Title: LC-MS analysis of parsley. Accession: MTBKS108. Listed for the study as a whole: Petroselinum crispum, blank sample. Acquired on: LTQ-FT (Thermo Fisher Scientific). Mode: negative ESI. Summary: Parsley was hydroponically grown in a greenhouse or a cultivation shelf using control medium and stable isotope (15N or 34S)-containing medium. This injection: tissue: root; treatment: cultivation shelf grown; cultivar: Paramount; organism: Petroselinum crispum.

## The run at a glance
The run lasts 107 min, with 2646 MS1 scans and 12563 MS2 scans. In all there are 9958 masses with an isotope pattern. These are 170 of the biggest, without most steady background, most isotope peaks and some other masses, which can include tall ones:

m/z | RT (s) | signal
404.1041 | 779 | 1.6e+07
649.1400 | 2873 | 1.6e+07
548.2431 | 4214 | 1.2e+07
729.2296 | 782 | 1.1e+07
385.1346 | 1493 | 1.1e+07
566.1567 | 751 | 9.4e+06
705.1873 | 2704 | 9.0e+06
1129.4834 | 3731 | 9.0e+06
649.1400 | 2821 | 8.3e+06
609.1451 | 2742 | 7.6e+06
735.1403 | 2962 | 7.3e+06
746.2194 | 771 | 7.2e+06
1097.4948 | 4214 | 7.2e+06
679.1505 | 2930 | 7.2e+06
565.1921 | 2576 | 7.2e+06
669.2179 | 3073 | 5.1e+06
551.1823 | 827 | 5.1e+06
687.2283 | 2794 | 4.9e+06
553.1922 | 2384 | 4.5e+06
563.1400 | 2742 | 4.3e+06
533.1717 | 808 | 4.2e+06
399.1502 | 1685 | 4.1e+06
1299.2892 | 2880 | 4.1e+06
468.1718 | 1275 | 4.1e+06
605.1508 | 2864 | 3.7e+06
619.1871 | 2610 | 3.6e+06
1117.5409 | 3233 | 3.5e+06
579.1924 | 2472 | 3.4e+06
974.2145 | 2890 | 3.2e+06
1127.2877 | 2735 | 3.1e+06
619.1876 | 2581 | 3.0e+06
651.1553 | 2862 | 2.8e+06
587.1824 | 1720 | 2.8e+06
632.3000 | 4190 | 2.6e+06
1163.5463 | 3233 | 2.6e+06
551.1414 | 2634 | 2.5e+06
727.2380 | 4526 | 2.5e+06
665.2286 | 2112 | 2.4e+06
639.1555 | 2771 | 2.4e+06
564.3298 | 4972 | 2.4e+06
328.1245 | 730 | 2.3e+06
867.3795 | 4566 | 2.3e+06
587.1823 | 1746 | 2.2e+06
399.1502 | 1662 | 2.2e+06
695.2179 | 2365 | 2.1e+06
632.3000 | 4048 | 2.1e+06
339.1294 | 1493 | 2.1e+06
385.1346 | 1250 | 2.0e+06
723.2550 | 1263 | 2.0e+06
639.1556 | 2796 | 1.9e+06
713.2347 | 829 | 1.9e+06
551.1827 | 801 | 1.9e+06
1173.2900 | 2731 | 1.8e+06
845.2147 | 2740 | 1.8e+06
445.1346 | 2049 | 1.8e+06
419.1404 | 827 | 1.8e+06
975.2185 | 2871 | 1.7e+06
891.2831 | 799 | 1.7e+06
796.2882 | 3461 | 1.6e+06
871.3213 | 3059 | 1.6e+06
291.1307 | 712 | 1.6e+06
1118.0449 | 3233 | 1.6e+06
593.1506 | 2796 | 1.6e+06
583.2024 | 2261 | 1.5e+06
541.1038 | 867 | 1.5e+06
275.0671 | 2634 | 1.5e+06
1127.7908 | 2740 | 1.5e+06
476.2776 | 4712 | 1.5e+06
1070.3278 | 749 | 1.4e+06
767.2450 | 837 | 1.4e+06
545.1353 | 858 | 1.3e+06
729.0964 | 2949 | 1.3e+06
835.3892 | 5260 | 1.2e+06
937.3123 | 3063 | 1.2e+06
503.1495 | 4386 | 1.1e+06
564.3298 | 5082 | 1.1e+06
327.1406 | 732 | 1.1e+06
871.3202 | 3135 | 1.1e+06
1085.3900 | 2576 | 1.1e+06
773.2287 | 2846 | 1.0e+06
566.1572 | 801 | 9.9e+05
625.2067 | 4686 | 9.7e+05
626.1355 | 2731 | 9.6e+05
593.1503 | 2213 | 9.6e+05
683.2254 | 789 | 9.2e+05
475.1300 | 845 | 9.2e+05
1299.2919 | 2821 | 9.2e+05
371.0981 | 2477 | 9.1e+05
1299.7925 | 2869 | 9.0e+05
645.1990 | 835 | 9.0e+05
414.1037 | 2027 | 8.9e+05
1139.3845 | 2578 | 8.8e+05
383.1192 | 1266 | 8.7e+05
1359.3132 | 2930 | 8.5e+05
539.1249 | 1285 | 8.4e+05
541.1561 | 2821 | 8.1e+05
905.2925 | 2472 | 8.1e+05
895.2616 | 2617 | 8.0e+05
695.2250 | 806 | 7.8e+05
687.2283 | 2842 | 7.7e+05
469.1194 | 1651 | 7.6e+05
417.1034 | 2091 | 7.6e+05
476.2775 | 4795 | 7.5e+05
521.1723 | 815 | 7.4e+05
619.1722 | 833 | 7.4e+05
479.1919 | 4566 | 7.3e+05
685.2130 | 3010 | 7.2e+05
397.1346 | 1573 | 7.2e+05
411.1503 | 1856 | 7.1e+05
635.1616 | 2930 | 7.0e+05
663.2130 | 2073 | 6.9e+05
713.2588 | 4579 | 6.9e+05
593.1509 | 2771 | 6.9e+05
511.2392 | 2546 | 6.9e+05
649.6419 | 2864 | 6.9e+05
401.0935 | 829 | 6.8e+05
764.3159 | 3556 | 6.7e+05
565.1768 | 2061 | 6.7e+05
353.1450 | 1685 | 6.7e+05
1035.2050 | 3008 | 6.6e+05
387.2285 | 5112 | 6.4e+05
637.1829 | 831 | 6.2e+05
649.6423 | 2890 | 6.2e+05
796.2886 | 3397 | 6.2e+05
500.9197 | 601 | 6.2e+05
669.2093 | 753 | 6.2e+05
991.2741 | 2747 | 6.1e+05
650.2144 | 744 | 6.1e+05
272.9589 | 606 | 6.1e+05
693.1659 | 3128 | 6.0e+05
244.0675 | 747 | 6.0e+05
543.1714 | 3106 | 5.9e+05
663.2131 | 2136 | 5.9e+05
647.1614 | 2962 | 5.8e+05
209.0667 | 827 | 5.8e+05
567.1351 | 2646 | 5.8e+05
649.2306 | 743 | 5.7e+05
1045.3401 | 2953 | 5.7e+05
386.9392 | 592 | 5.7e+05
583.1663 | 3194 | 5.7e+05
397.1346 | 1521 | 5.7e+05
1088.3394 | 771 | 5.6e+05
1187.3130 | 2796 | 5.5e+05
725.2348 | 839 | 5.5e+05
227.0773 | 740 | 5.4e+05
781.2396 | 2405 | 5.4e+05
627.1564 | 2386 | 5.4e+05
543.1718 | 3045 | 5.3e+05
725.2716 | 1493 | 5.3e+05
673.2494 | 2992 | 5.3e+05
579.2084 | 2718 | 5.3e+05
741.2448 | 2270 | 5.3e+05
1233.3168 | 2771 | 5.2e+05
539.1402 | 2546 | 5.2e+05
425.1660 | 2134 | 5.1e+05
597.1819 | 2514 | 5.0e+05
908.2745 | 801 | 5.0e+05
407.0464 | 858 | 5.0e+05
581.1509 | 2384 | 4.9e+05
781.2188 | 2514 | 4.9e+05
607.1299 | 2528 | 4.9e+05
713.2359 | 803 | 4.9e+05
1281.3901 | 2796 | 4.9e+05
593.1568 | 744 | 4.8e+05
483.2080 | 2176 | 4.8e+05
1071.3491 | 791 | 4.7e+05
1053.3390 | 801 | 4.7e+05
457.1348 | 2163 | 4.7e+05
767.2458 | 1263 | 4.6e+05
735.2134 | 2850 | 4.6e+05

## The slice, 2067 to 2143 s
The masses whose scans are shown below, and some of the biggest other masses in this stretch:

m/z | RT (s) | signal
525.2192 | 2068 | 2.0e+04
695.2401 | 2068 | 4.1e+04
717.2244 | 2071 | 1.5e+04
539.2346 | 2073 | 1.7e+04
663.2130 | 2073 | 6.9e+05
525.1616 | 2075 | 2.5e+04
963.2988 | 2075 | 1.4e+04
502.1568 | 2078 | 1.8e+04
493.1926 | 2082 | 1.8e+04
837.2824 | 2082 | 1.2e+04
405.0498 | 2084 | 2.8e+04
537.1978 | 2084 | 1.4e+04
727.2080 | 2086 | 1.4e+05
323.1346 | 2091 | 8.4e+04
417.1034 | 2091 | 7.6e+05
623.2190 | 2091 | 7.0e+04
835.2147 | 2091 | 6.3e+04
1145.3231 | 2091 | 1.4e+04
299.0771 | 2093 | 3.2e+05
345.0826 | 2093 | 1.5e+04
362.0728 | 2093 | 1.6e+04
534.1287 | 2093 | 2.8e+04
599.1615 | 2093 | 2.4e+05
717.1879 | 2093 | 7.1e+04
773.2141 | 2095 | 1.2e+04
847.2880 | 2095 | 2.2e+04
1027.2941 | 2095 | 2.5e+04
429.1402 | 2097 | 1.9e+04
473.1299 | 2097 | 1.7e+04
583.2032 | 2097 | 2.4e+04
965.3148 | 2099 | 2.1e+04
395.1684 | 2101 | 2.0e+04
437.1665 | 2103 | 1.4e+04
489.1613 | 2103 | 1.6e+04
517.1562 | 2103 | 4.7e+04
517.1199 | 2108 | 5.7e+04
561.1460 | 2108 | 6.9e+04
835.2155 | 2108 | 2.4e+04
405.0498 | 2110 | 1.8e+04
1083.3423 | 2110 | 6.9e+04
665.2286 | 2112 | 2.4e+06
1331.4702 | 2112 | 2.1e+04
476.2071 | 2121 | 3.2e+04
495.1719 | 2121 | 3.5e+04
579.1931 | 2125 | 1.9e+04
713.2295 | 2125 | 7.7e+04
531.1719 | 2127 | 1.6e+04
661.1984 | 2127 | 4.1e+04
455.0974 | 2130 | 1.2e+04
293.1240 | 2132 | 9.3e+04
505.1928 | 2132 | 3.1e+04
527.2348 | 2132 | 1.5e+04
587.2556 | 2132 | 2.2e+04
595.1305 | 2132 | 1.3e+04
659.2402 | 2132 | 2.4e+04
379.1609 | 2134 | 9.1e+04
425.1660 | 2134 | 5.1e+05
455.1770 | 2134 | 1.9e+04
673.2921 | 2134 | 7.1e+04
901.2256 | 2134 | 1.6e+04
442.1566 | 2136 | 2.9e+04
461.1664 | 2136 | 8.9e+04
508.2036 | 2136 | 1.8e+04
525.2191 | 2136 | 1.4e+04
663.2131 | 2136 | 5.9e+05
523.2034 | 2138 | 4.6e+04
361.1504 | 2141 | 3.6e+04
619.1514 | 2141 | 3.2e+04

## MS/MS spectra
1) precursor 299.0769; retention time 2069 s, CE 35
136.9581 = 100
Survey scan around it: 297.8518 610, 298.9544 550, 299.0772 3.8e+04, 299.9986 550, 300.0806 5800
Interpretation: Best ion formula, uncertain: C13H15O8-. Possibly formed in the source. Some main peaks are unassigned, so the spectrum may be mixed.

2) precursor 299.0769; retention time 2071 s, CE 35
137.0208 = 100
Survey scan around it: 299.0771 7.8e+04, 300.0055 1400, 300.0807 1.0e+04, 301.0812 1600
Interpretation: Best ion formula, uncertain: C13H15O8-. Possibly formed in the source. Some main peaks are unassigned, so the spectrum may be mixed.

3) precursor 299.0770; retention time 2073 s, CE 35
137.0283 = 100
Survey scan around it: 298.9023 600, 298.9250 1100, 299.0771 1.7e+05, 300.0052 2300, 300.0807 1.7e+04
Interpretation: Composition C13H15O8-; not identified further. A better scan would help confirm this. Some main peaks are unassigned, so the spectrum may be mixed.

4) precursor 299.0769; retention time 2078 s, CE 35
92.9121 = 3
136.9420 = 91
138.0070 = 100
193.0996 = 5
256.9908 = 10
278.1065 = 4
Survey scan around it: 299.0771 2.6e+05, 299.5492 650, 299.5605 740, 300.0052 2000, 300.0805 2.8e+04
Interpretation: Composition C13H15O8-; not identified further. A better scan would help confirm this. Some main peaks are unassigned, so the spectrum may be mixed.

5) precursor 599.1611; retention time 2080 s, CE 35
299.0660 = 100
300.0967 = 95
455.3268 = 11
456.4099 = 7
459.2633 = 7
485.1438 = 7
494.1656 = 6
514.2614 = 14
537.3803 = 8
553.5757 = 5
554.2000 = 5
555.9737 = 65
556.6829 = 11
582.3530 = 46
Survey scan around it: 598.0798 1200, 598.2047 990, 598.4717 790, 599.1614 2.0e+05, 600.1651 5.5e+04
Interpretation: Best ion formula, uncertain: C26H31O16-. A better scan would help confirm this. Some main peaks are unassigned, so the spectrum may be mixed.

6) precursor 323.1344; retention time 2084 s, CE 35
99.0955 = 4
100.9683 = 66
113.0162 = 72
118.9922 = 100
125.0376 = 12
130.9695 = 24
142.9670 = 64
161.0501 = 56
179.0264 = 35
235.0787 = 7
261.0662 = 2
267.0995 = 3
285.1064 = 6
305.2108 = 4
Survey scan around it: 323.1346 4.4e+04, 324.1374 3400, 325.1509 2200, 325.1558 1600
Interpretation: Composition C13H23O9-; not identified further. A better scan would help confirm this. Some main peaks are unassigned, so the spectrum may be mixed.

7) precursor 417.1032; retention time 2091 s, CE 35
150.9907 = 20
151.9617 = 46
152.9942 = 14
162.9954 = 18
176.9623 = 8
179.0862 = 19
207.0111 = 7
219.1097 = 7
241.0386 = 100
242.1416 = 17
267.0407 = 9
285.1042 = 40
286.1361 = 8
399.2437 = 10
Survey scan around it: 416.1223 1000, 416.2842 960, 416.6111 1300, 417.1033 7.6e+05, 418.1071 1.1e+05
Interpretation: Composition C17H21O12-; not identified further. A better scan would help confirm this. Some main peaks are unassigned, so the spectrum may be mixed.

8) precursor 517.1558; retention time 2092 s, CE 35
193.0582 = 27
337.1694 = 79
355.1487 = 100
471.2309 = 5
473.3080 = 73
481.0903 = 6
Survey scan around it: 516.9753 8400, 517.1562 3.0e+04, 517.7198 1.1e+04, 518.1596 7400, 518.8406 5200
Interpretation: Best ion formula, uncertain: C22H29O14-. A better scan would help confirm this. Some main peaks are unassigned, so the spectrum may be mixed. The spectrum may be mixed.

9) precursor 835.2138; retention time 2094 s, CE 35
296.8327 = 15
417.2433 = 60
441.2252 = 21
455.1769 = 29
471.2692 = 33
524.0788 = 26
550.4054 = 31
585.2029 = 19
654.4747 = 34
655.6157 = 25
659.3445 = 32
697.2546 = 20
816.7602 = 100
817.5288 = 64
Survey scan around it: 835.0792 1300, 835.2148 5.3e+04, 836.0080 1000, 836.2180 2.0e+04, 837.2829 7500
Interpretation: Best ion formula, uncertain: C34H43O24-. Another ion of the same compound would help confirm this. Some main peaks are unassigned, so the spectrum may be mixed.

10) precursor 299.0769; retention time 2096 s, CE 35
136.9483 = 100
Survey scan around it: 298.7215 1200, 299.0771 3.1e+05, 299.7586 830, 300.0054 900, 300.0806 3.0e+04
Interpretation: Composition C13H15O8-; not identified further. A better scan would help confirm this. Some main peaks are unassigned, so the spectrum may be mixed.

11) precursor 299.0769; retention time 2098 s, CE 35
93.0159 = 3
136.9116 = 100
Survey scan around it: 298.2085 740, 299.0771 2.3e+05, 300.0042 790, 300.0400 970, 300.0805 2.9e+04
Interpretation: Composition C13H15O8-; not identified further. A better scan would help confirm this. Some main peaks are unassigned, so the spectrum may be mixed.

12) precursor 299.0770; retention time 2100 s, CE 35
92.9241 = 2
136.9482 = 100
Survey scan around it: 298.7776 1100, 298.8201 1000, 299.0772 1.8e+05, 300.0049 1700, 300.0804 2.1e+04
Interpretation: Composition C13H15O8-; not identified further. A better scan would help confirm this. Some main peaks are unassigned, so the spectrum may be mixed.

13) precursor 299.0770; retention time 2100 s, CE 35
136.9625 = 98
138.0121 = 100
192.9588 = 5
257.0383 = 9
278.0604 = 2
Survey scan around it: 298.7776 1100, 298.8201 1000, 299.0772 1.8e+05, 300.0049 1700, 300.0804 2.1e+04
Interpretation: Composition C13H15O8-; not identified further. A better scan would help confirm this.

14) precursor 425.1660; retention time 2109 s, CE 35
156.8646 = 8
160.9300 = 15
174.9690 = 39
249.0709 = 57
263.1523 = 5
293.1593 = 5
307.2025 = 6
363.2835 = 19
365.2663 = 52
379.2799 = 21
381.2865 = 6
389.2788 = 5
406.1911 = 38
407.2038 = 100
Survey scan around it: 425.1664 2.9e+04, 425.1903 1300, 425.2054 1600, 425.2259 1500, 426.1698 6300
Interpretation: Composition C17H29O12-; not identified further. A better scan would help confirm this. Some main peaks are unassigned, so the spectrum may be mixed.

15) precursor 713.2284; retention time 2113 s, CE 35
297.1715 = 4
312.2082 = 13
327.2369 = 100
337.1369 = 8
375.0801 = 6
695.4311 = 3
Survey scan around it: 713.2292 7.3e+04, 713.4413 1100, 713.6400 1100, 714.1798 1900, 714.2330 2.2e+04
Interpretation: Composition C32H41O18-; not identified further. A better scan would help confirm this. Some main peaks are unassigned, so the spectrum may be mixed.

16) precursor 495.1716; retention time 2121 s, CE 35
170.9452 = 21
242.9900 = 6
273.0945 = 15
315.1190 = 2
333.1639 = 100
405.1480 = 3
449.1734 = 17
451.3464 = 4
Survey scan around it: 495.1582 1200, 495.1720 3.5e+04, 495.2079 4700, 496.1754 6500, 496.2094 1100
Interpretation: Ranked ion formulas (unconfirmed): C23H32N2O6PS-, score 0.48.

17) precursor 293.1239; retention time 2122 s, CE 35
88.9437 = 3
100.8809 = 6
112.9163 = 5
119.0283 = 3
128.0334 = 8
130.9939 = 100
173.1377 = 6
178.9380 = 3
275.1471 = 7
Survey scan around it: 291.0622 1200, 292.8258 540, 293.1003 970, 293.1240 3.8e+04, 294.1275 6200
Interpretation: Composition C12H21O8-; not identified further. A better scan would help confirm this. Some main peaks are unassigned, so the spectrum may be mixed.

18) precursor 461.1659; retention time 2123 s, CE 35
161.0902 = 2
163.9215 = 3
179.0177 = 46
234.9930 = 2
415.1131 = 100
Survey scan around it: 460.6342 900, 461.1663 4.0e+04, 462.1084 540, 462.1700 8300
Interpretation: Best ion formula, uncertain: C20H29O12-. A better scan would help confirm this. Some main peaks are unassigned, so the spectrum may be mixed.

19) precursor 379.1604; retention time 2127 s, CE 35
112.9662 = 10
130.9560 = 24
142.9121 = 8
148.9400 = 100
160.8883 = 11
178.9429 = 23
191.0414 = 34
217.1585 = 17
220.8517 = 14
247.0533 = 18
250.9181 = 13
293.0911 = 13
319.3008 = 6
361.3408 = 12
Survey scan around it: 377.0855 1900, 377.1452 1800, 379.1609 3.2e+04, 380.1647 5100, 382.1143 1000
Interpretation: This mass peaks at the same time as that of scan 14, and together they fit one molecule, C16H28O10, as [M+HCOO]- there and [M-H]- here. So this ion is probably C16H27O10-.

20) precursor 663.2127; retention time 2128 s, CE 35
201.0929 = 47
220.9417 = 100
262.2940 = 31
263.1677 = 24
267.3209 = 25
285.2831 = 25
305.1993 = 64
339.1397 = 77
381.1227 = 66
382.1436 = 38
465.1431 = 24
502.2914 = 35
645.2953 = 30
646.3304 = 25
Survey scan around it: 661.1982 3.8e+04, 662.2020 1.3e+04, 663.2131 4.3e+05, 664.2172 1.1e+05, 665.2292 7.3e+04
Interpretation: Composition C28H39O18-; not identified further. A better scan would help confirm this.

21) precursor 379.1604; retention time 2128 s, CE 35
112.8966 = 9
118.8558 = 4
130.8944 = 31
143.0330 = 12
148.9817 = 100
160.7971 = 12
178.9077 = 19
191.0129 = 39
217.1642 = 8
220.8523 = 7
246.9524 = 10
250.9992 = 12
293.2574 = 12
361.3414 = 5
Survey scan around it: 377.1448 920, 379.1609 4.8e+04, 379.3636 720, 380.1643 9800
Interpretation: This mass peaks at the same time as that of scan 14, and the two masses fit one molecule, C16H28O10, as [M+HCOO]- there and [M-H]- here. So this ion is probably C16H27O10-.

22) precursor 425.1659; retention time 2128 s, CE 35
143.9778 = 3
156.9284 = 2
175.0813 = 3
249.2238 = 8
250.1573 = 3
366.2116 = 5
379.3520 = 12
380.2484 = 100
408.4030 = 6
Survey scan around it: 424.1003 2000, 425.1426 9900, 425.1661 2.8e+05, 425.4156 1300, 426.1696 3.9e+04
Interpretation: Best ion formula, uncertain: C17H29O12-. A better scan would help confirm this. Some main peaks are unassigned, so the spectrum may be mixed.

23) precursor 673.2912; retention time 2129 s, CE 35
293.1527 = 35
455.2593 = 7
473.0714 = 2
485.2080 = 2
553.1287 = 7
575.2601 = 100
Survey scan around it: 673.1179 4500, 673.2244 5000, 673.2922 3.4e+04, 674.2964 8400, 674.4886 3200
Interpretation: Ranked ion formulas (unconfirmed): C32H51O11P2-, score 0.59. Top candidate: [M-H]- of C32H52O11P2. Under C32H51O11P2-: assigned ions: 455.2593 C31H35O3-, 293.1527 C13H26O5P-.

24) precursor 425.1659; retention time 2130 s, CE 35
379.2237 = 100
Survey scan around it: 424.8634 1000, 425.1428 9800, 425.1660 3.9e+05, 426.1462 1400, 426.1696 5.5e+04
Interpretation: Composition C17H29O12-; not identified further. Another ion of the same compound would help confirm this. Some main peaks are unassigned, so the spectrum may be mixed.

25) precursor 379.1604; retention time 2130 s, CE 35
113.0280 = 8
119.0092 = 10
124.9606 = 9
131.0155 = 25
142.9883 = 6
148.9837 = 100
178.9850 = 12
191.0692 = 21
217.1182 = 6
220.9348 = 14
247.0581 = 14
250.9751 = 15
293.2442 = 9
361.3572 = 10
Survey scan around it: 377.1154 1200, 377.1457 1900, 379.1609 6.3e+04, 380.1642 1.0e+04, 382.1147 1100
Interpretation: This mass peaks at the same time as that of scan 14, and the two masses fit one molecule, C16H28O10, as [M+HCOO]- there and [M-H]- here. So this ion is probably C16H27O10-.

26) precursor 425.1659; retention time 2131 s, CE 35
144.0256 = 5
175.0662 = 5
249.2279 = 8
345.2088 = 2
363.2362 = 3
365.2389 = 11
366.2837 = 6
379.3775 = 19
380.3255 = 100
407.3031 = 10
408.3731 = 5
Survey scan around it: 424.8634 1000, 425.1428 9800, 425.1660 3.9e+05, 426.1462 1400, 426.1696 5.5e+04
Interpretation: Composition C17H29O12-; not identified further. Another ion of the same compound would help confirm this. Some main peaks are unassigned, so the spectrum may be mixed.

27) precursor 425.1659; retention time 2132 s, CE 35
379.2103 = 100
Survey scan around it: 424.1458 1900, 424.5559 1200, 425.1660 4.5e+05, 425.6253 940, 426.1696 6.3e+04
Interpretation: Composition C17H29O12-; not identified further. Another ion of the same compound would help confirm this. Some main peaks are unassigned, so the spectrum may be mixed.

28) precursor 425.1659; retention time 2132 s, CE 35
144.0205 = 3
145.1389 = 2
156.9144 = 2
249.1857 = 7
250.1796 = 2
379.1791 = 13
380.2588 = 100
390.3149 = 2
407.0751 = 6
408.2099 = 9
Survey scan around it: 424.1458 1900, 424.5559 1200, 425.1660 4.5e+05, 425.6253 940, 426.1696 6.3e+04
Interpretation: Composition C17H29O12-; not identified further. Another ion of the same compound would help confirm this. Some main peaks are unassigned, so the spectrum may be mixed.

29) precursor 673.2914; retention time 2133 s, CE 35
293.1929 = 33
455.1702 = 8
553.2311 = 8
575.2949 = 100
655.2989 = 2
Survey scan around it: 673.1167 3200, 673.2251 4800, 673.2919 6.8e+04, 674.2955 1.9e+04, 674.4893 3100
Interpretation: Ranked ion formulas (unconfirmed): C33H45N4O9S-, score 0.09.

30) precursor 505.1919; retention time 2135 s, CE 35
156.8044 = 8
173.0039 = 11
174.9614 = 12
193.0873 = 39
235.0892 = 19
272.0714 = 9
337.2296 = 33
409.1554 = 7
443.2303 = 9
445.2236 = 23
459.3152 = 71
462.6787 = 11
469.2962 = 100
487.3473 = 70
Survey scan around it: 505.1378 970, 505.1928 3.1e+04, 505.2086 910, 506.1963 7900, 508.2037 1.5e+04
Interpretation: Best ion formula, uncertain: C22H33O13-. A better scan would help confirm this. Some main peaks are unassigned, so the spectrum may be mixed.

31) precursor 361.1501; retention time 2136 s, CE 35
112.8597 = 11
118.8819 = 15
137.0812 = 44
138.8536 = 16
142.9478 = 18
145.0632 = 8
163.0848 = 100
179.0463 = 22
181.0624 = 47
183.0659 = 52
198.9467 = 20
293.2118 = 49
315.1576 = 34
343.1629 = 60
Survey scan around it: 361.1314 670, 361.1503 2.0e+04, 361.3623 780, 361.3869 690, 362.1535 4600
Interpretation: Best ion formula, uncertain: C16H25O9-. Another ion of the same compound would help confirm this. Some main peaks are unassigned, so the spectrum may be mixed.

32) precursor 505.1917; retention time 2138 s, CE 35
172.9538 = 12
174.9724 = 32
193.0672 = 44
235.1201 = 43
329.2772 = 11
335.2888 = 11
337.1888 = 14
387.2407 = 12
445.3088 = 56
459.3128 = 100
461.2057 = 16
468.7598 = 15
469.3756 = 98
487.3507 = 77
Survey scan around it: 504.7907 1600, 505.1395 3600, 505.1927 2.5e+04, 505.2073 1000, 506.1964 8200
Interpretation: Best ion formula, uncertain: C22H33O13-. A better scan would help confirm this. Some main peaks are unassigned, so the spectrum may be mixed.

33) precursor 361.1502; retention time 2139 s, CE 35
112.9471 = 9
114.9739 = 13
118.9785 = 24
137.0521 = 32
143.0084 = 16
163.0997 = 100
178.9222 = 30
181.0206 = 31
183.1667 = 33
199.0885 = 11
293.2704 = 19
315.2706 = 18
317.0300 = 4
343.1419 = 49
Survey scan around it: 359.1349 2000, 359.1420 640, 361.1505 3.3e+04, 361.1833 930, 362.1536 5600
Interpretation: Composition C16H25O9-; not identified further. Another ion of the same compound would help confirm this. Some main peaks are unassigned, so the spectrum may be mixed.

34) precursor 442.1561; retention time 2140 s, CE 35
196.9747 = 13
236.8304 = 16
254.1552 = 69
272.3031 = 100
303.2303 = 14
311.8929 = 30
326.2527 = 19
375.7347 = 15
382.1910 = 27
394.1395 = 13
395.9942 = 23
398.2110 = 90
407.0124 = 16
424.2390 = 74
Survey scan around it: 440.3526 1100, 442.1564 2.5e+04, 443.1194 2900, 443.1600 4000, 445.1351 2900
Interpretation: This mass peaks at the same time as that of scan 14, and together they fit one molecule, C16H28O10, as [M+HCOO]- there and [M+NO3]- here. That would make the ion C16H28NO13-.

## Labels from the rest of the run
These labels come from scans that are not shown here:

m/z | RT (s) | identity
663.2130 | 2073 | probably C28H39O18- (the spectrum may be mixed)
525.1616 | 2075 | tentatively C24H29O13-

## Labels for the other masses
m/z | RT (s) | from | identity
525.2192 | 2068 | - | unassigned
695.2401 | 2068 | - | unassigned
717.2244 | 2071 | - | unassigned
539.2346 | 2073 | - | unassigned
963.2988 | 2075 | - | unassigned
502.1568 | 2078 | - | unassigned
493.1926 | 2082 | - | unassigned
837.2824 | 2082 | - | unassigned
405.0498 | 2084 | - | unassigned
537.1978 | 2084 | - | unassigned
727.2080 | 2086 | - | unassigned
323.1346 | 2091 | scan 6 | probably C13H23O9- (the spectrum may be mixed)
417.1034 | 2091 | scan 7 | probably C17H21O12- (the spectrum may be mixed)
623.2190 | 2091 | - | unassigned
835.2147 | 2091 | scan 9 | tentatively C34H43O24- (the spectrum may be mixed)
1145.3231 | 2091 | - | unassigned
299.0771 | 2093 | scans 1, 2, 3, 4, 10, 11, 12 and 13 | tentatively C13H15O8- (the spectrum may be mixed), which with 345.0826 and 362.0728 fits [M-H]- of C13H16O8
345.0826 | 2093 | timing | probably [M+HCOO]- of the molecule that gives 299.0771 (tentatively C13H16O8)
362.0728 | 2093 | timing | probably [M+NO3]- of the molecule that gives 299.0771 (tentatively C13H16O8)
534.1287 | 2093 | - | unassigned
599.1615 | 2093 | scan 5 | tentatively C26H31O16- (the spectrum may be mixed)
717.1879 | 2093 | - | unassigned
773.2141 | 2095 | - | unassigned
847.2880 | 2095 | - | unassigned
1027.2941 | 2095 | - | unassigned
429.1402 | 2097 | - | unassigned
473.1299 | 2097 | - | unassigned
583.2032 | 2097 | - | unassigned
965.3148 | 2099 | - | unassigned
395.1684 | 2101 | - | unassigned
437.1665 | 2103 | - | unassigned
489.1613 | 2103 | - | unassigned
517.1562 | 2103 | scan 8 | tentatively C22H29O14- (the spectrum may be mixed)
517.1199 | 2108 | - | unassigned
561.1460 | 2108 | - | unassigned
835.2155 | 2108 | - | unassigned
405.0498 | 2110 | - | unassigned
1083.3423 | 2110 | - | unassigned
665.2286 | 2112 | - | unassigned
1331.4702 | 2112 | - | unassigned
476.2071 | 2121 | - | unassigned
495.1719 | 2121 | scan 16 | unassigned
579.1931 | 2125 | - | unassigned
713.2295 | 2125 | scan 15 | probably C32H41O18- (the spectrum may be mixed)
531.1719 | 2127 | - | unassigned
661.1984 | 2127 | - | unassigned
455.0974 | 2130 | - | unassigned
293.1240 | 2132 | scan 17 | probably C12H21O8- (the spectrum may be mixed)
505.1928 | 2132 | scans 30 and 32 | tentatively C22H33O13- (the spectrum may be mixed)
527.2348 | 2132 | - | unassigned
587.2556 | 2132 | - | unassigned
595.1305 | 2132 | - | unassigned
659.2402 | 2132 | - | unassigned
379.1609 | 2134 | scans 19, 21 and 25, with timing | probably [M-H]- of the molecule that gives 425.1660 (C16H28O10)
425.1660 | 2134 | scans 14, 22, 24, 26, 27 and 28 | probably C17H29O12- (the spectrum may be mixed), which with 379.1609 and 442.1566 fits [M+HCOO]- of C16H28O10
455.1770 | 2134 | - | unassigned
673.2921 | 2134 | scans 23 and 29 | unassigned
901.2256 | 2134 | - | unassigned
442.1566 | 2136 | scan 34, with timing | probably [M+NO3]- of the molecule that gives 425.1660 (C16H28O10)
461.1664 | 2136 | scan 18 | tentatively C20H29O12- (the spectrum may be mixed)
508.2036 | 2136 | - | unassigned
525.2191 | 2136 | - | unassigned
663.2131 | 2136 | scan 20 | probably C28H39O18-
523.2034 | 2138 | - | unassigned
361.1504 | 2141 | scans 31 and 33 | tentatively C16H25O9- (the spectrum may be mixed)
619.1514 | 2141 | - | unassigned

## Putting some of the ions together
- At 2093 s, 3 masses probably come from one molecule, C13H16O8: 299.0771 [M-H]-, 345.0826 [M+HCOO]- and 362.0728 [M+NO3]-.
- At 2134 s, 3 masses probably come from one molecule, C16H28O10: 425.1660 [M+HCOO]-, 379.1609 [M-H]- and 442.1566 [M+NO3]-.